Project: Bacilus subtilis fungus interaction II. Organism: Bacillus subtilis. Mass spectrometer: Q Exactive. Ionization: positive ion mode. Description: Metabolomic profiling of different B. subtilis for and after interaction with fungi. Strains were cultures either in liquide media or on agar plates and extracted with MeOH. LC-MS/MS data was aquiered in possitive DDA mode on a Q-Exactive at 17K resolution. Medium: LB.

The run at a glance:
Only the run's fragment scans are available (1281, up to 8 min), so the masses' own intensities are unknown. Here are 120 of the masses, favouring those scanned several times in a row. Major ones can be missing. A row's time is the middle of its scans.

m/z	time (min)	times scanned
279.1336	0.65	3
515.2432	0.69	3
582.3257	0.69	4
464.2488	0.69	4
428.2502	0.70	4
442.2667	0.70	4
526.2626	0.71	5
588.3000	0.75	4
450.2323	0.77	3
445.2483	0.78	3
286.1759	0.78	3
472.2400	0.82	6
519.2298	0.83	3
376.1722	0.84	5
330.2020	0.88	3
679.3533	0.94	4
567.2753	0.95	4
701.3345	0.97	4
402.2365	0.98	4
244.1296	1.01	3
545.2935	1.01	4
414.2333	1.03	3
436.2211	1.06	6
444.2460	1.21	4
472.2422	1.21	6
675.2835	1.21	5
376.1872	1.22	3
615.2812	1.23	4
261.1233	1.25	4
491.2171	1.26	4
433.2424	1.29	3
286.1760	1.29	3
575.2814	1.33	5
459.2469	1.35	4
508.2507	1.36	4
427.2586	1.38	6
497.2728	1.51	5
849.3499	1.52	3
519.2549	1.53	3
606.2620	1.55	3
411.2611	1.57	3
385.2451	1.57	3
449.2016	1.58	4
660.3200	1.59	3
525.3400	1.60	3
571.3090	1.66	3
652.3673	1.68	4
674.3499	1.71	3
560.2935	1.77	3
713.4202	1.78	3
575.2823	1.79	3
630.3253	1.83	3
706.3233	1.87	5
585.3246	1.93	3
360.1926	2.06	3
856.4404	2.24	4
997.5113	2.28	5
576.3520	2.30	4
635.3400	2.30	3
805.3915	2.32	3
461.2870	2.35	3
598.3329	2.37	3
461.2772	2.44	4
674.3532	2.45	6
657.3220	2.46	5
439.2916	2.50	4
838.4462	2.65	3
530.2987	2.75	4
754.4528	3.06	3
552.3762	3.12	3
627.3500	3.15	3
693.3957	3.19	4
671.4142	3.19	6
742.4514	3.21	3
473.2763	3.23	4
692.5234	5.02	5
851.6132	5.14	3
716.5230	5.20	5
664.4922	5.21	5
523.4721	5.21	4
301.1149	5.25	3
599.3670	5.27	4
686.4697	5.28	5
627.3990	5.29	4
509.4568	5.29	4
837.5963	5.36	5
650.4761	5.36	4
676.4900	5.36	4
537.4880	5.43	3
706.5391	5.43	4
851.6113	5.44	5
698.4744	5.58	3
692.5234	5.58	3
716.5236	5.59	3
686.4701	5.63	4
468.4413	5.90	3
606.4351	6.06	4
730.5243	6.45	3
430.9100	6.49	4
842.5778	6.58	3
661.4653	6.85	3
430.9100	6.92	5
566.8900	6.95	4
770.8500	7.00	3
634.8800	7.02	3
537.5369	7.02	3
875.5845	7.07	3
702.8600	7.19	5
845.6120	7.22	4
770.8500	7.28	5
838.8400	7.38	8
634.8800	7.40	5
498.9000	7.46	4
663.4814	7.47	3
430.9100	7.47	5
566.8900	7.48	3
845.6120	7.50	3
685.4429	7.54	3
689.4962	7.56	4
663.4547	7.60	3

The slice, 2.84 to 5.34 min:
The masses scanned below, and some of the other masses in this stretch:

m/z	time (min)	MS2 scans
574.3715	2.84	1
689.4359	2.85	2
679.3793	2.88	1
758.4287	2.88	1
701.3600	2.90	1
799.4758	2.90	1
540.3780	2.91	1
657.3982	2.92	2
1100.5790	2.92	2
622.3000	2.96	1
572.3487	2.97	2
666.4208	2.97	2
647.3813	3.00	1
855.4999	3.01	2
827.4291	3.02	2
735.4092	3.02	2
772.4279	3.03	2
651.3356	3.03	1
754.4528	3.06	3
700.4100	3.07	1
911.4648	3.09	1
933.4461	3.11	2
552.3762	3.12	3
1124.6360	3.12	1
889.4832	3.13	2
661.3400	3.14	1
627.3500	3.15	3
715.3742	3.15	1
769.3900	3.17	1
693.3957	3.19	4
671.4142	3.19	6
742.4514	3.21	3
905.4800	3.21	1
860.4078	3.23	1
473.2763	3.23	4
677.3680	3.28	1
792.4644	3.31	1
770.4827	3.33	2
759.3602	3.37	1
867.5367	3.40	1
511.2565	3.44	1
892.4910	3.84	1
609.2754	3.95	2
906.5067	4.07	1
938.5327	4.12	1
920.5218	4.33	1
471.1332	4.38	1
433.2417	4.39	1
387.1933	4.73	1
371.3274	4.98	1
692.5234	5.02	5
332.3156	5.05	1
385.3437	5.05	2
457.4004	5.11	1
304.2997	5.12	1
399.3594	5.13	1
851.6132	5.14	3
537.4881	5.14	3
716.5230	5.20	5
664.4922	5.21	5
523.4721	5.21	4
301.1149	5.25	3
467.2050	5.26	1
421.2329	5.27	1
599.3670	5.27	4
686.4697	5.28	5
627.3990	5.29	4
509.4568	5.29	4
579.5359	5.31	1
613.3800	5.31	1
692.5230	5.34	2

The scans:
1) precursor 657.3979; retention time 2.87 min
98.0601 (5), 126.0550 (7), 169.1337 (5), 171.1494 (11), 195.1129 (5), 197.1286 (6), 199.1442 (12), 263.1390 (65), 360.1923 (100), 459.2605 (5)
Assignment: [M+H]+ of C34H52N6O7; probably CC(C)C(N)C(=O)NC(C(=O)NC(C(=O)N1CCCC1C(=O)N1CCCC1C(=O)NC(Cc1ccccc1)C(=O)O)C(C)C)C(C)C or a near isomer. (p = 0.72). Likely class: Polypeptides.
Peak formulas, by exact mass:
459.2605 C24H35N4O5+
360.1923 C19H26N3O4+
263.1390 C14H19N2O3+
199.1442 C10H19N2O2+
197.1286 C10H17N2O2+
195.1129 C10H15N2O2+
171.1494 C9H19N2O+
169.1337 C9H17N2O+
126.0550 C6H8NO2+
98.0601 C5H8NO+

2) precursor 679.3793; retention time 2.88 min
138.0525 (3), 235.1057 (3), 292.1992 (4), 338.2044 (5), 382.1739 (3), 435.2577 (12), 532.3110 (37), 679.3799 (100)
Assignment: Comes out with scan 1, and the two masses fit one molecule, C34H52N6O7, as [M+H]+ there and [M+Na]+ here. [M+Na]+ of C34H52N6O7; probably CC(C)C(N)C(=O)NC(C(=O)NC(C(=O)N1CCCC1C(=O)N1CCCC1C(=O)NC(Cc1ccccc1)C(=O)O)C(C)C)C(C)C or a near isomer. (p = 0.76).
Peak formulas, by exact mass:
679.3799 precursor
235.1057 C10H16N2NaO3+
138.0525 C5H9NNaO2+

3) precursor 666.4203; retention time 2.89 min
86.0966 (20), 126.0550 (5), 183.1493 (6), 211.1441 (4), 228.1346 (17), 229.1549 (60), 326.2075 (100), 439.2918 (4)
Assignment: Likely formula C32H55N7O8 ([M+H]+, ion C32H56N7O8+). (p = 0.73). Likely class: Polypeptides.
Peak formulas, by exact mass:
439.2918 C22H39N4O5+
326.2075 C16H28N3O4+
229.1549 C11H21N2O3+
228.1346 C10H18N3O3+
211.1441 C11H19N2O2+
183.1493 C10H19N2O+
126.0550 C6H8NO2+
86.0966 C5H12N+

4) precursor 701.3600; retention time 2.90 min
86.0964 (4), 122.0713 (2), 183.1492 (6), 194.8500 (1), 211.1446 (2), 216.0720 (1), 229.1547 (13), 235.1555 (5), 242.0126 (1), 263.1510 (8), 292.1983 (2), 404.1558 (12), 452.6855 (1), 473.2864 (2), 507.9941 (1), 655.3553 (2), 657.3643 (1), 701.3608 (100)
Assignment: Comes out with scan 1, and the two masses fit one molecule, C34H52N6O7, as [M+H]+ there and [M+2Na-H]+ here. From this scan alone: Neutral losses: CH2O2 to 655.3553. Low-mass fragments fit 122.0713 C6H8N3+, 86.0964 C5H12N+. Formula candidates: C39H47F2N6O4+, score 0.27.

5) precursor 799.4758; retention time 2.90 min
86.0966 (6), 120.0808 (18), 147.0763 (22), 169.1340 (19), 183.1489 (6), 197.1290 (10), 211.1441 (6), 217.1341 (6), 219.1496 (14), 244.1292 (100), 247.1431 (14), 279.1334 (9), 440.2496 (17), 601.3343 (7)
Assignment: Ion formula probably C40H63N8O9+. This scan alone may not settle the call. (p = 0.52).
Peak formulas, by exact mass:
601.3343 C30H45N6O7+
440.2496 C20H34N5O6+
279.1334 C14H19N2O4+
247.1431 C12H17N5O+•
244.1292 C10H18N3O4+
219.1496 C13H19N2O+
217.1341 C13H17N2O+
211.1441 C11H19N2O2+
197.1290 C10H17N2O2+
183.1489 C10H19N2O+
169.1340 C9H17N2O+
147.0763 C5H11N2O3+
120.0808 C8H10N+
86.0966 C5H12N+

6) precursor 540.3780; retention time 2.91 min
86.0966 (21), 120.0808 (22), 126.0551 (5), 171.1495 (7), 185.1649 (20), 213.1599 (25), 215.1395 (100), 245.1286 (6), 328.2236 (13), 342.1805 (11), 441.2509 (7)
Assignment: Likely formula C27H49N5O6 ([M+H]+, ion C27H50N5O6+). (p = 0.94).
Peak formulas, by exact mass:
328.2236 C16H30N3O4+
245.1286 C14H17N2O2+
215.1395 C10H19N2O3+
213.1599 C11H21N2O2+
185.1649 C10H21N2O+
171.1495 C9H19N2O+
126.0551 C6H8NO2+
120.0808 C8H10N+
86.0966 C5H12N+

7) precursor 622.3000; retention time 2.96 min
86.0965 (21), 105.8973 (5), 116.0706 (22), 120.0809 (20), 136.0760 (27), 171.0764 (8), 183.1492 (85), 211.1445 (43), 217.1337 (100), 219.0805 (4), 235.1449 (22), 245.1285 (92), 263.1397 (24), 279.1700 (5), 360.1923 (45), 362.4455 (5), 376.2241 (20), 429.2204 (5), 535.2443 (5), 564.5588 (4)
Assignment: Low-mass fragments fit 171.0764 C7H11N2O3+, 136.0760 C8H10NO+, 120.0809 C8H10N+, 116.0706 C5H10NO2+, 86.0965 C5H12N+.

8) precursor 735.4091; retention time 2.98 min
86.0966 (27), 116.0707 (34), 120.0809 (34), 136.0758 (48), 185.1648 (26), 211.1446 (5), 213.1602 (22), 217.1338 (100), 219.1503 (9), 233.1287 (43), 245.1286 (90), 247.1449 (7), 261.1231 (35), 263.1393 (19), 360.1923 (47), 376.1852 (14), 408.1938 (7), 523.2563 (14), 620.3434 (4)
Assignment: Tentatively CC(C)CC(N)C(=O)NC(C(=O)NC(Cc1ccc(O)cc1)C(=O)N1CCCC1C(=O)NC(Cc1ccccc1)C(=O)N1CCCC1C(=O)O)C(C)C or a related isomer (C39H54N6O8, [M+H]+). (p = 0.51).
Peak formulas, by exact mass:
620.3434 C34H46N5O6+
523.2563 C28H35N4O6+
360.1923 C19H26N3O4+
263.1393 C14H19N2O3+
261.1231 C14H17N2O3+
247.1449 C14H19N2O2+
245.1286 C14H17N2O2+
233.1287 C13H17N2O2+
219.1503 C13H19N2O+
217.1338 C13H17N2O+
213.1602 C11H21N2O2+
211.1446 C11H19N2O2+
185.1648 C10H21N2O+
136.0758 C8H10NO+
120.0809 C8H10N+
116.0707 C5H10NO2+
86.0966 C5H12N+

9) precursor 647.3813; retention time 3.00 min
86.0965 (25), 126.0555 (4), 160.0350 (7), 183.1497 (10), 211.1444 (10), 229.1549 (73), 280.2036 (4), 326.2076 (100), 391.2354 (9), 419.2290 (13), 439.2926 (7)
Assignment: Likely formula C32H50N6O8 ([M+H]+, ion C32H51N6O8+). (p = 0.98).
Peak formulas, by exact mass:
439.2926 C22H39N4O5+
419.2290 C21H31N4O5+
391.2354 C20H31N4O4+
326.2076 C16H28N3O4+
229.1549 C11H21N2O3+
211.1444 C11H19N2O2+
183.1497 C10H19N2O+
160.0350 C4H6N3O4+
126.0555 C6H8NO2+
86.0965 C5H12N+

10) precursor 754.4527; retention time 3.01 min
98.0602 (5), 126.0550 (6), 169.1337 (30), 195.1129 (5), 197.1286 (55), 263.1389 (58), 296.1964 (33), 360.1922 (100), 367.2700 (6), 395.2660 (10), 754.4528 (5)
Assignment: Composition C39H60N7O8+; not identified further. (p = 0.92). Likely class: Polypeptides.
Peak formulas, by exact mass:
754.4528 precursor
296.1964 C15H26N3O3+
263.1389 C14H19N2O3+
197.1286 C10H17N2O2+
195.1129 C10H15N2O2+
169.1337 C9H17N2O+
126.0550 C6H8NO2+
98.0602 C5H8NO+

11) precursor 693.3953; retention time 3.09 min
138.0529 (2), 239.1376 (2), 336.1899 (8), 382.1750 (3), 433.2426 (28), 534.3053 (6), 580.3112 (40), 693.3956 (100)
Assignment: Likely formula C35H54N6O7 ([M+Na]+, ion C35H54N6NaO7+). (p = 0.99).
Peak formulas, by exact mass:
693.3956 precursor
534.3053 C28H41N5NaO4+
336.1899 C15H27N3NaO4+
239.1376 C10H20N2NaO3+
138.0529 C5H9NNaO2+
Possible structures for C35H54N6O7 [M+Na]+ (probability):
0.45 CC(C)CC(NC(=O)C(Cc1ccccc1)NC(=O)C1CCCN1C(=O)C1CCCN1C(=O)C(NC(=O)C(N)C(C)C)C(C)C)C(=O)O
0.05 CCC(C)C(NC(=O)C(Cc1ccccc1)NC(=O)C1CCCN1C(=O)C1CCCN1C(=O)C(NC(=O)C(N)C(C)C)C(C)C)C(=O)O (in silico)
0.50 something else

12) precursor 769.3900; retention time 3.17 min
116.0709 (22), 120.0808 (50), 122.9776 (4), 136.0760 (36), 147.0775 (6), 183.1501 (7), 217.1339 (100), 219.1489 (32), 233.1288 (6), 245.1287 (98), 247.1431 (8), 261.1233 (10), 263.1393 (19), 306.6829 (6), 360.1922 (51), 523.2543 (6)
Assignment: Low-mass fragments fit 136.0760 C8H10NO+, 120.0808 C8H10N+, 116.0709 C5H10NO2+.

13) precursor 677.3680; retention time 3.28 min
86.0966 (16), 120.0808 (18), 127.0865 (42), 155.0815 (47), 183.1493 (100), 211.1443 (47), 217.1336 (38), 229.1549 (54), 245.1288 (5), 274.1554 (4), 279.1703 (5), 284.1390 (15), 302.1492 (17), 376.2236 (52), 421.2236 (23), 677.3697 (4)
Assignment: Likely formula C36H48N6O7 ([M+H]+, ion C36H49N6O7+). (p = 0.97). Likely class: Polypeptides.
Peak formulas, by exact mass:
677.3697 precursor
376.2236 C20H30N3O4+
284.1390 C16H18N3O2+
279.1703 C15H23N2O3+
274.1554 C15H20N3O2+
245.1288 C14H17N2O2+
229.1549 C11H21N2O3+
217.1336 C13H17N2O+
211.1443 C11H19N2O2+
183.1493 C10H19N2O+
155.0815 C7H11N2O2+
127.0865 C6H11N2O+
120.0808 C8H10N+
86.0966 C5H12N+

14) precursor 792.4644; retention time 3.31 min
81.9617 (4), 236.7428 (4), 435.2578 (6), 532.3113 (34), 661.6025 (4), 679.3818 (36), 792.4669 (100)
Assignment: Likely formula C40H63N7O8 ([M+Na]+, ion C40H63N7NaO8+). (p = 0.95) Likely class: Polypeptides.

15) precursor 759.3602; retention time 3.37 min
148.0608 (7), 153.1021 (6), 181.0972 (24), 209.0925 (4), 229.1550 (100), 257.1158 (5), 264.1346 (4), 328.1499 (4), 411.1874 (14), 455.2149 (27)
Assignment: Best formula C40H45F3N8O4 as [M+H]+; not identified further.
Peak formulas, by exact mass:
229.1550 C11H21N2O3+
181.0972 C9H13N2O2+
153.1021 C8H13N2O+
148.0608 C5H10NO4+

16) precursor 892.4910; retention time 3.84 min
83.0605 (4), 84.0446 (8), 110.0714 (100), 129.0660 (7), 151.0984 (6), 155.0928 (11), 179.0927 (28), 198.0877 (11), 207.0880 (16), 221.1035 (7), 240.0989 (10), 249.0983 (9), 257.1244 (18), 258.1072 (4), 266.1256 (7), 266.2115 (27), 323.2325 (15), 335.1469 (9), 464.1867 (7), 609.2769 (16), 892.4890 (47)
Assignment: Low-mass fragments fit 155.0928 C6H11N4O+, 129.0660 C5H9N2O2+, 110.0714 C5H8N3+, 84.0446 C4H6NO+.

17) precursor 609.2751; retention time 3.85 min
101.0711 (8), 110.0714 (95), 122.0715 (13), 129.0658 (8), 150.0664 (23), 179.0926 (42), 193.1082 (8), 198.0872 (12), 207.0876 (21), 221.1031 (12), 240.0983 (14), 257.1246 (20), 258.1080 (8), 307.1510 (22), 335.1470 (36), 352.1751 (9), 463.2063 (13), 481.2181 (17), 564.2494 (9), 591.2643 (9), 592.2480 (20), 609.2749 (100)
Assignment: Likely formula C24H36N10O9 ([M+H]+, ion C24H37N10O9+). (p = 0.79).
Peak formulas, by exact mass:
609.2749 precursor
592.2480 C24H34N9O9+
591.2643 C24H35N10O8+
335.1470 C14H19N6O4+
258.1080 C10H16N3O5+
257.1246 C10H17N4O4+
240.0983 C10H14N3O4+
207.0876 C9H11N4O2+
198.0872 C8H12N3O3+
193.1082 C9H13N4O+
179.0926 C8H11N4O+
150.0664 C7H8N3O+
129.0658 C5H9N2O2+
122.0715 C6H8N3+
110.0714 C5H8N3+
101.0711 C4H9N2O+

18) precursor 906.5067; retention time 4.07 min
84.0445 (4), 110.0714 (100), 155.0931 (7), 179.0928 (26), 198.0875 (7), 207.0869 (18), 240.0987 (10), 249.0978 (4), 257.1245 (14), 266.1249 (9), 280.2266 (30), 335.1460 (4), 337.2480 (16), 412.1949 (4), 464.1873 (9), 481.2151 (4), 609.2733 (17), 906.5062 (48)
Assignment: Tentatively CC(C)CCCCCCCCCC(=O)NC(C(=O)NCC(=O)NC(C)C(=O)NC1COC(=O)C(CCC(N)=O)NC(=O)C(CCC(N)=O)NC(=O)C(Cc2cnc[nH]2)NC1=O)C(C)O or a related isomer (C41H67N11O12, [M+H]+). (p = 0.50).
Peak formulas, by exact mass:
906.5062 precursor
609.2733 C24H37N10O9+
337.2480 C19H33N2O3+
280.2266 C17H30NO2+
198.0875 C8H12N3O3+
179.0928 C8H11N4O+
155.0931 C6H11N4O+
110.0714 C5H8N3+
84.0445 C4H6NO+

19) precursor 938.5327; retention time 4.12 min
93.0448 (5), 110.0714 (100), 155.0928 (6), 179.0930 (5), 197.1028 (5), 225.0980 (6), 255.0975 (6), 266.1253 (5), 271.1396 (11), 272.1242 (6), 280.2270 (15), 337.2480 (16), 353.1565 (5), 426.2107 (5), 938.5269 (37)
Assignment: Low-mass fragments fit 155.0928 C6H11N4O+, 110.0714 C5H8N3+.

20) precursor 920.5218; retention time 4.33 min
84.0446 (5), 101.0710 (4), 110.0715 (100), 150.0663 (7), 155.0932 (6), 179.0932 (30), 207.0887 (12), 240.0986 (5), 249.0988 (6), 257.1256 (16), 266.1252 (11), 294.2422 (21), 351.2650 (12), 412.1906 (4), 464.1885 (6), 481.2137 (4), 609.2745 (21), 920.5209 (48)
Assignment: Likely formula C42H69N11O12 ([M+H]+, ion C42H70N11O12+). (p = 0.94).
Peak formulas, by exact mass:
920.5209 precursor
351.2650 C20H35N2O3+
294.2422 C18H32NO2+
266.1252 C11H16N5O3+
249.0988 C11H13N4O3+
207.0887 C9H11N4O2+
179.0932 C8H11N4O+
155.0932 C6H11N4O+
150.0663 C7H8N3O+
110.0715 C5H8N3+
101.0710 C4H9N2O+
84.0446 C4H6NO+

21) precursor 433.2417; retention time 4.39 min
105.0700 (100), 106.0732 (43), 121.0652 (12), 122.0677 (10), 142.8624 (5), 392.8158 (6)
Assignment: Low-mass fragments fit 121.0652 C8H9O+, 105.0700 C8H9+.

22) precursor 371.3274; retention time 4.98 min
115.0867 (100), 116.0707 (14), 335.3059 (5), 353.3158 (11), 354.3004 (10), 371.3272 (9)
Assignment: Composition C21H43N2O3+; not identified further. (p = 1.00).
Peak formulas, by exact mass:
371.3272 precursor
354.3004 C21H40NO3+
353.3158 C21H41N2O2+
335.3059 C21H39N2O+
116.0707 C5H10NO2+
115.0867 C5H11N2O+

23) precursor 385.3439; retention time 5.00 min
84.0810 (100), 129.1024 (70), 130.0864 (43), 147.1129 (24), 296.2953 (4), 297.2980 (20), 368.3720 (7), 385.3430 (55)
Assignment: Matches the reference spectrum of Lys-C16:0. Formula C22H44N2O3, ion [M+H]+, structure C(CCCCN)(NC(=O)CCCCCCCCCCCCCCC)C(=O)O. Alternative with the same formula: CCCCCCCCCCCCCCCC(=O)NCCCCC(N)C(=O)O.
Peak formulas, by exact mass:
385.3430 precursor
147.1129 C6H15N2O2+
130.0864 C6H12NO2+
129.1024 C6H13N2O+
84.0810 C5H10N+

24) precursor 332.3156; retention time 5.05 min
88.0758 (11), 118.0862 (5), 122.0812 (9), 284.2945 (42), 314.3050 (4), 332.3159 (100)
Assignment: Likely formula C19H41NO3 ([M+H]+, ion C19H42NO3+). (p = 0.77).
Peak formulas, by exact mass:
332.3159 precursor
314.3050 C19H40NO2+
284.2945 C18H38NO+
122.0812 C4H12NO3+
118.0862 C5H12NO2+
88.0758 C4H10NO+
Possible structures for C19H41NO3 [M+H]+ (probability):
0.20 CCCCCCCCCCCCCCC[N+]([O-])(CCO)CCO (in silico)
0.80 something else

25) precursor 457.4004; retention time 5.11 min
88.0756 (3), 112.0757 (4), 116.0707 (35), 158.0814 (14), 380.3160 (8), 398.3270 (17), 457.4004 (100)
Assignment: Composition C26H53N2O4+; not identified further. (p = 0.99).
Peak formulas, by exact mass:
457.4004 precursor
398.3270 C23H44NO4+
380.3160 C23H42NO3+
158.0814 C7H12NO3+
116.0707 C5H10NO2+
112.0757 C6H10NO+
88.0756 C4H10NO+

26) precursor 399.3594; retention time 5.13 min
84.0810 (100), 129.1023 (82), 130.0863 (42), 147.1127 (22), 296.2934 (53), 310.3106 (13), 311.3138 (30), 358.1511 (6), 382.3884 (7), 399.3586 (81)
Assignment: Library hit: Lys-C17:0; C23H46N2O3; [M+H]+; CCCCCCCCCCCCCCCCC(=O)NC(CCCCN)C(=O)O. Branching and double-bond position are not determined by this spectrum.
Peak formulas, by exact mass:
399.3586 precursor
147.1127 C6H15N2O2+
130.0863 C6H12NO2+
129.1023 C6H13N2O+
84.0810 C5H10N+

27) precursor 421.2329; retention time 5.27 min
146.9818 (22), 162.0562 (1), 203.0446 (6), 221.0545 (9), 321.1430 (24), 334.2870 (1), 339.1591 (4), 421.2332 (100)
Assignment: Likely formula C18H39O7P ([M+Na]+, ion C18H39NaO7P+). (p = 1.00). Likely class: Organic phosphoric acids and derivatives.
Peak formulas, by exact mass:
421.2332 precursor
321.1430 C12H27NaO6P+
221.0545 C6H15NaO5P+
203.0446 C6H13NaO4P+
146.9818 C2H5NaO4P+
Possible structures for C18H39O7P [M+Na]+ (probability):
0.17 Tri(butoxyethyl)phosphate, CCCCOCCOP(=O)(OCCOCCCC)OCCOCCCC
0.83 something else

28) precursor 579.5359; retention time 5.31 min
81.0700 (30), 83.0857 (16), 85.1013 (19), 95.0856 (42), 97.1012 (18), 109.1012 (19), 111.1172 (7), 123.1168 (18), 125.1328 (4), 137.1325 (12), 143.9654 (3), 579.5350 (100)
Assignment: Composition C37H71O4+; not identified further. (p = 0.99). Likely class: Glycerolipids.
Peak formulas, by exact mass:
579.5350 precursor
137.1325 C10H17+
125.1328 C9H17+
123.1168 C9H15+
111.1172 C8H15+
109.1012 C8H13+
97.1012 C7H13+
95.0856 C7H11+
85.1013 C6H13+
83.0857 C6H11+
81.0700 C6H9+

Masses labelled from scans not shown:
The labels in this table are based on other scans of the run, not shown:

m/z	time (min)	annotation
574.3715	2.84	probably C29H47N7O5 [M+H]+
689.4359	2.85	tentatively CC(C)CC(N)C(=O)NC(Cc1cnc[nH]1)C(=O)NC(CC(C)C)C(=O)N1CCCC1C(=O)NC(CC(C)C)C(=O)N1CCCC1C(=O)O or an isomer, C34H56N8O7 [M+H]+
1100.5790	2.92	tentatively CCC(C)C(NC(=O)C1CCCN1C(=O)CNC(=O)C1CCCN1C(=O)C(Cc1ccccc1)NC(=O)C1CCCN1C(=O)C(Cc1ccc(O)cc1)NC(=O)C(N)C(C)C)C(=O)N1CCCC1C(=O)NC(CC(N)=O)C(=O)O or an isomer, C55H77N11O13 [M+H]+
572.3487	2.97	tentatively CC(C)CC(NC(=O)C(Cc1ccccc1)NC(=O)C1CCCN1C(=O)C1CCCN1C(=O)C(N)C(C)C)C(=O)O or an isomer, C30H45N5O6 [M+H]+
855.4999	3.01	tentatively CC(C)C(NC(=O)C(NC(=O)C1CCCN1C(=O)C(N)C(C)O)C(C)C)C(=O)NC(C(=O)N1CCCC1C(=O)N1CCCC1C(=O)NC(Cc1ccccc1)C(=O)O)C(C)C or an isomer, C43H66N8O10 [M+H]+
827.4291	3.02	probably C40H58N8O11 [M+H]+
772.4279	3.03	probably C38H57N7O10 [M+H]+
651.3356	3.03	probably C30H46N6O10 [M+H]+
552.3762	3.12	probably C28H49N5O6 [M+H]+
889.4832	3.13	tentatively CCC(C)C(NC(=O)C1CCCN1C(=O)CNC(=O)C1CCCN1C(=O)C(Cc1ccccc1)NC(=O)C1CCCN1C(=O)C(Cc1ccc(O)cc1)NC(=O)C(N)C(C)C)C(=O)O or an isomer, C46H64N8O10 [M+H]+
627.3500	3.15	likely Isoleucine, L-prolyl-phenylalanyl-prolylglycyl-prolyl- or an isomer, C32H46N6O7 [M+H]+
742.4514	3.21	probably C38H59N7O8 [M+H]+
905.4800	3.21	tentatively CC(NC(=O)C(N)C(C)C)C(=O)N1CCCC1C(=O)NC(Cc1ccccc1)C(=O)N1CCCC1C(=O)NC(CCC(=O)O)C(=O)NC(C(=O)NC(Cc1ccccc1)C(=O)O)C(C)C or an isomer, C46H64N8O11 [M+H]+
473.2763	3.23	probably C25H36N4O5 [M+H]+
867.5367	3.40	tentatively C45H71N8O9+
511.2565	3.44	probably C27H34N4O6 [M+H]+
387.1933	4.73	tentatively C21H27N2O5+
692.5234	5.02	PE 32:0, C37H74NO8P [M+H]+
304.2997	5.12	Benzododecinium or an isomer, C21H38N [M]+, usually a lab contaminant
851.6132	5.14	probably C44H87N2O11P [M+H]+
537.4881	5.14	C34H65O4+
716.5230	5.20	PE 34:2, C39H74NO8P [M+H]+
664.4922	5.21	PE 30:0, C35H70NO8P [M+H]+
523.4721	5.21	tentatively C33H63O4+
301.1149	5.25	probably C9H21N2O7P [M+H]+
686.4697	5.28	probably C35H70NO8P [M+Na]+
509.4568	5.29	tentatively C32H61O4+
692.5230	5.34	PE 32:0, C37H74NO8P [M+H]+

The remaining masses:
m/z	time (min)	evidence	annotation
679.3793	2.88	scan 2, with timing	probably [M+Na]+ of the molecule that gives 657.3982 (C34H52N6O7)
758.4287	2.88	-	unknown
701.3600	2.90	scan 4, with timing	probably [M+2Na-H]+ of the molecule that gives 657.3982 (C34H52N6O7)
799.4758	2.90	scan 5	tentatively C40H63N8O9+
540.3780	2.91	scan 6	probably C27H49N5O6 [M+H]+
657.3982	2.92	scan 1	likely CC(C)C(N)C(=O)NC(C(=O)NC(C(=O)N1CCCC1C(=O)N1CCCC1C(=O)NC(Cc1ccccc1)C(=O)O)C(C)C)C(C)C or an isomer, C34H52N6O7 [M+H]+
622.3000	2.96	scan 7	unknown
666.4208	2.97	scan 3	probably C32H55N7O8 [M+H]+
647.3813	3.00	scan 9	probably C32H50N6O8 [M+H]+
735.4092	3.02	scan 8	tentatively CC(C)CC(N)C(=O)NC(C(=O)NC(Cc1ccc(O)cc1)C(=O)N1CCCC1C(=O)NC(Cc1ccccc1)C(=O)N1CCCC1C(=O)O)C(C)C or an isomer, C39H54N6O8 [M+H]+
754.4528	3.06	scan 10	C39H60N7O8+
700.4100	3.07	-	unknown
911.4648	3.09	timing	probably [M+Na]+ of the molecule that gives 889.4832 (C46H64N8O10)
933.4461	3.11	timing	probably [M+2Na-H]+ of the molecule that gives 889.4832 (C46H64N8O10)
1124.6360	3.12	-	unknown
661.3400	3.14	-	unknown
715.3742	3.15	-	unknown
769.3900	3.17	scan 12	unknown
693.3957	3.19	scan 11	probably C35H54N6O7 [M+Na]+
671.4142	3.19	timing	probably [M+H]+ of the molecule that gives 693.3957 (C35H54N6O7)
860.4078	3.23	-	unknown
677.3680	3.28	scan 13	probably C36H48N6O7 [M+H]+
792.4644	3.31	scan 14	probably C40H63N7O8 [M+Na]+
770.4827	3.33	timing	probably [M+H]+ of the molecule that gives 792.4644 (C40H63N7O8)
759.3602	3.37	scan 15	probably C40H45F3N8O4 [M+H]+
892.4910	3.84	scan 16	unknown
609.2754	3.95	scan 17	probably C24H36N10O9 [M+H]+
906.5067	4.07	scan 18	tentatively CC(C)CCCCCCCCCC(=O)NC(C(=O)NCC(=O)NC(C)C(=O)NC1COC(=O)C(CCC(N)=O)NC(=O)C(CCC(N)=O)NC(=O)C(Cc2cnc[nH]2)NC1=O)C(C)O or an isomer, C41H67N11O12 [M+H]+
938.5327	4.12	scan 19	unknown
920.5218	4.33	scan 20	probably C42H69N11O12 [M+H]+
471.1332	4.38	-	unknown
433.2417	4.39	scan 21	unknown
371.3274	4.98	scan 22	C21H43N2O3+
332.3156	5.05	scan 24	probably C19H41NO3 [M+H]+
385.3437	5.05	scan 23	putatively Lys-C16:0 or an isomer, C22H44N2O3 [M+H]+
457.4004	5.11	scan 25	C26H53N2O4+
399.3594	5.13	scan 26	putatively Lys-C17:0 or an isomer, C23H46N2O3 [M+H]+
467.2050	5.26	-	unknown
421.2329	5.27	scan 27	probably C18H39O7P [M+Na]+
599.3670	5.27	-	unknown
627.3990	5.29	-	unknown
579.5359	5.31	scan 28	C37H71O4+
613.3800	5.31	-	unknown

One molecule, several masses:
- At 2.92 min, 3 masses probably come from one molecule, likely CC(C)C(N)C(=O)NC(C(=O)NC(C(=O)N1CCCC1C(=O)N1CCCC1C(=O)NC(Cc1ccccc1)C(=O)O)C(C)C)C(C)C or an isomer (C34H52N6O7): 657.3982 [M+H]+, 679.3793 [M+Na]+ and 701.3600 [M+2Na-H]+.
- At 3.13 min, 3 masses probably come from one molecule, tentatively CCC(C)C(NC(=O)C1CCCN1C(=O)CNC(=O)C1CCCN1C(=O)C(Cc1ccccc1)NC(=O)C1CCCN1C(=O)C(Cc1ccc(O)cc1)NC(=O)C(N)C(C)C)C(=O)O or an isomer (C46H64N8O10): 889.4832 [M+H]+, 911.4648 [M+Na]+ and 933.4461 [M+2Na-H]+.
- At 3.19 min, 2 masses probably come from one molecule, C35H54N6O7: 693.3957 [M+Na]+ and 671.4142 [M+H]+.
- At 3.31 min, 2 masses probably come from one molecule, C40H63N7O8: 792.4644 [M+Na]+ and 770.4827 [M+H]+.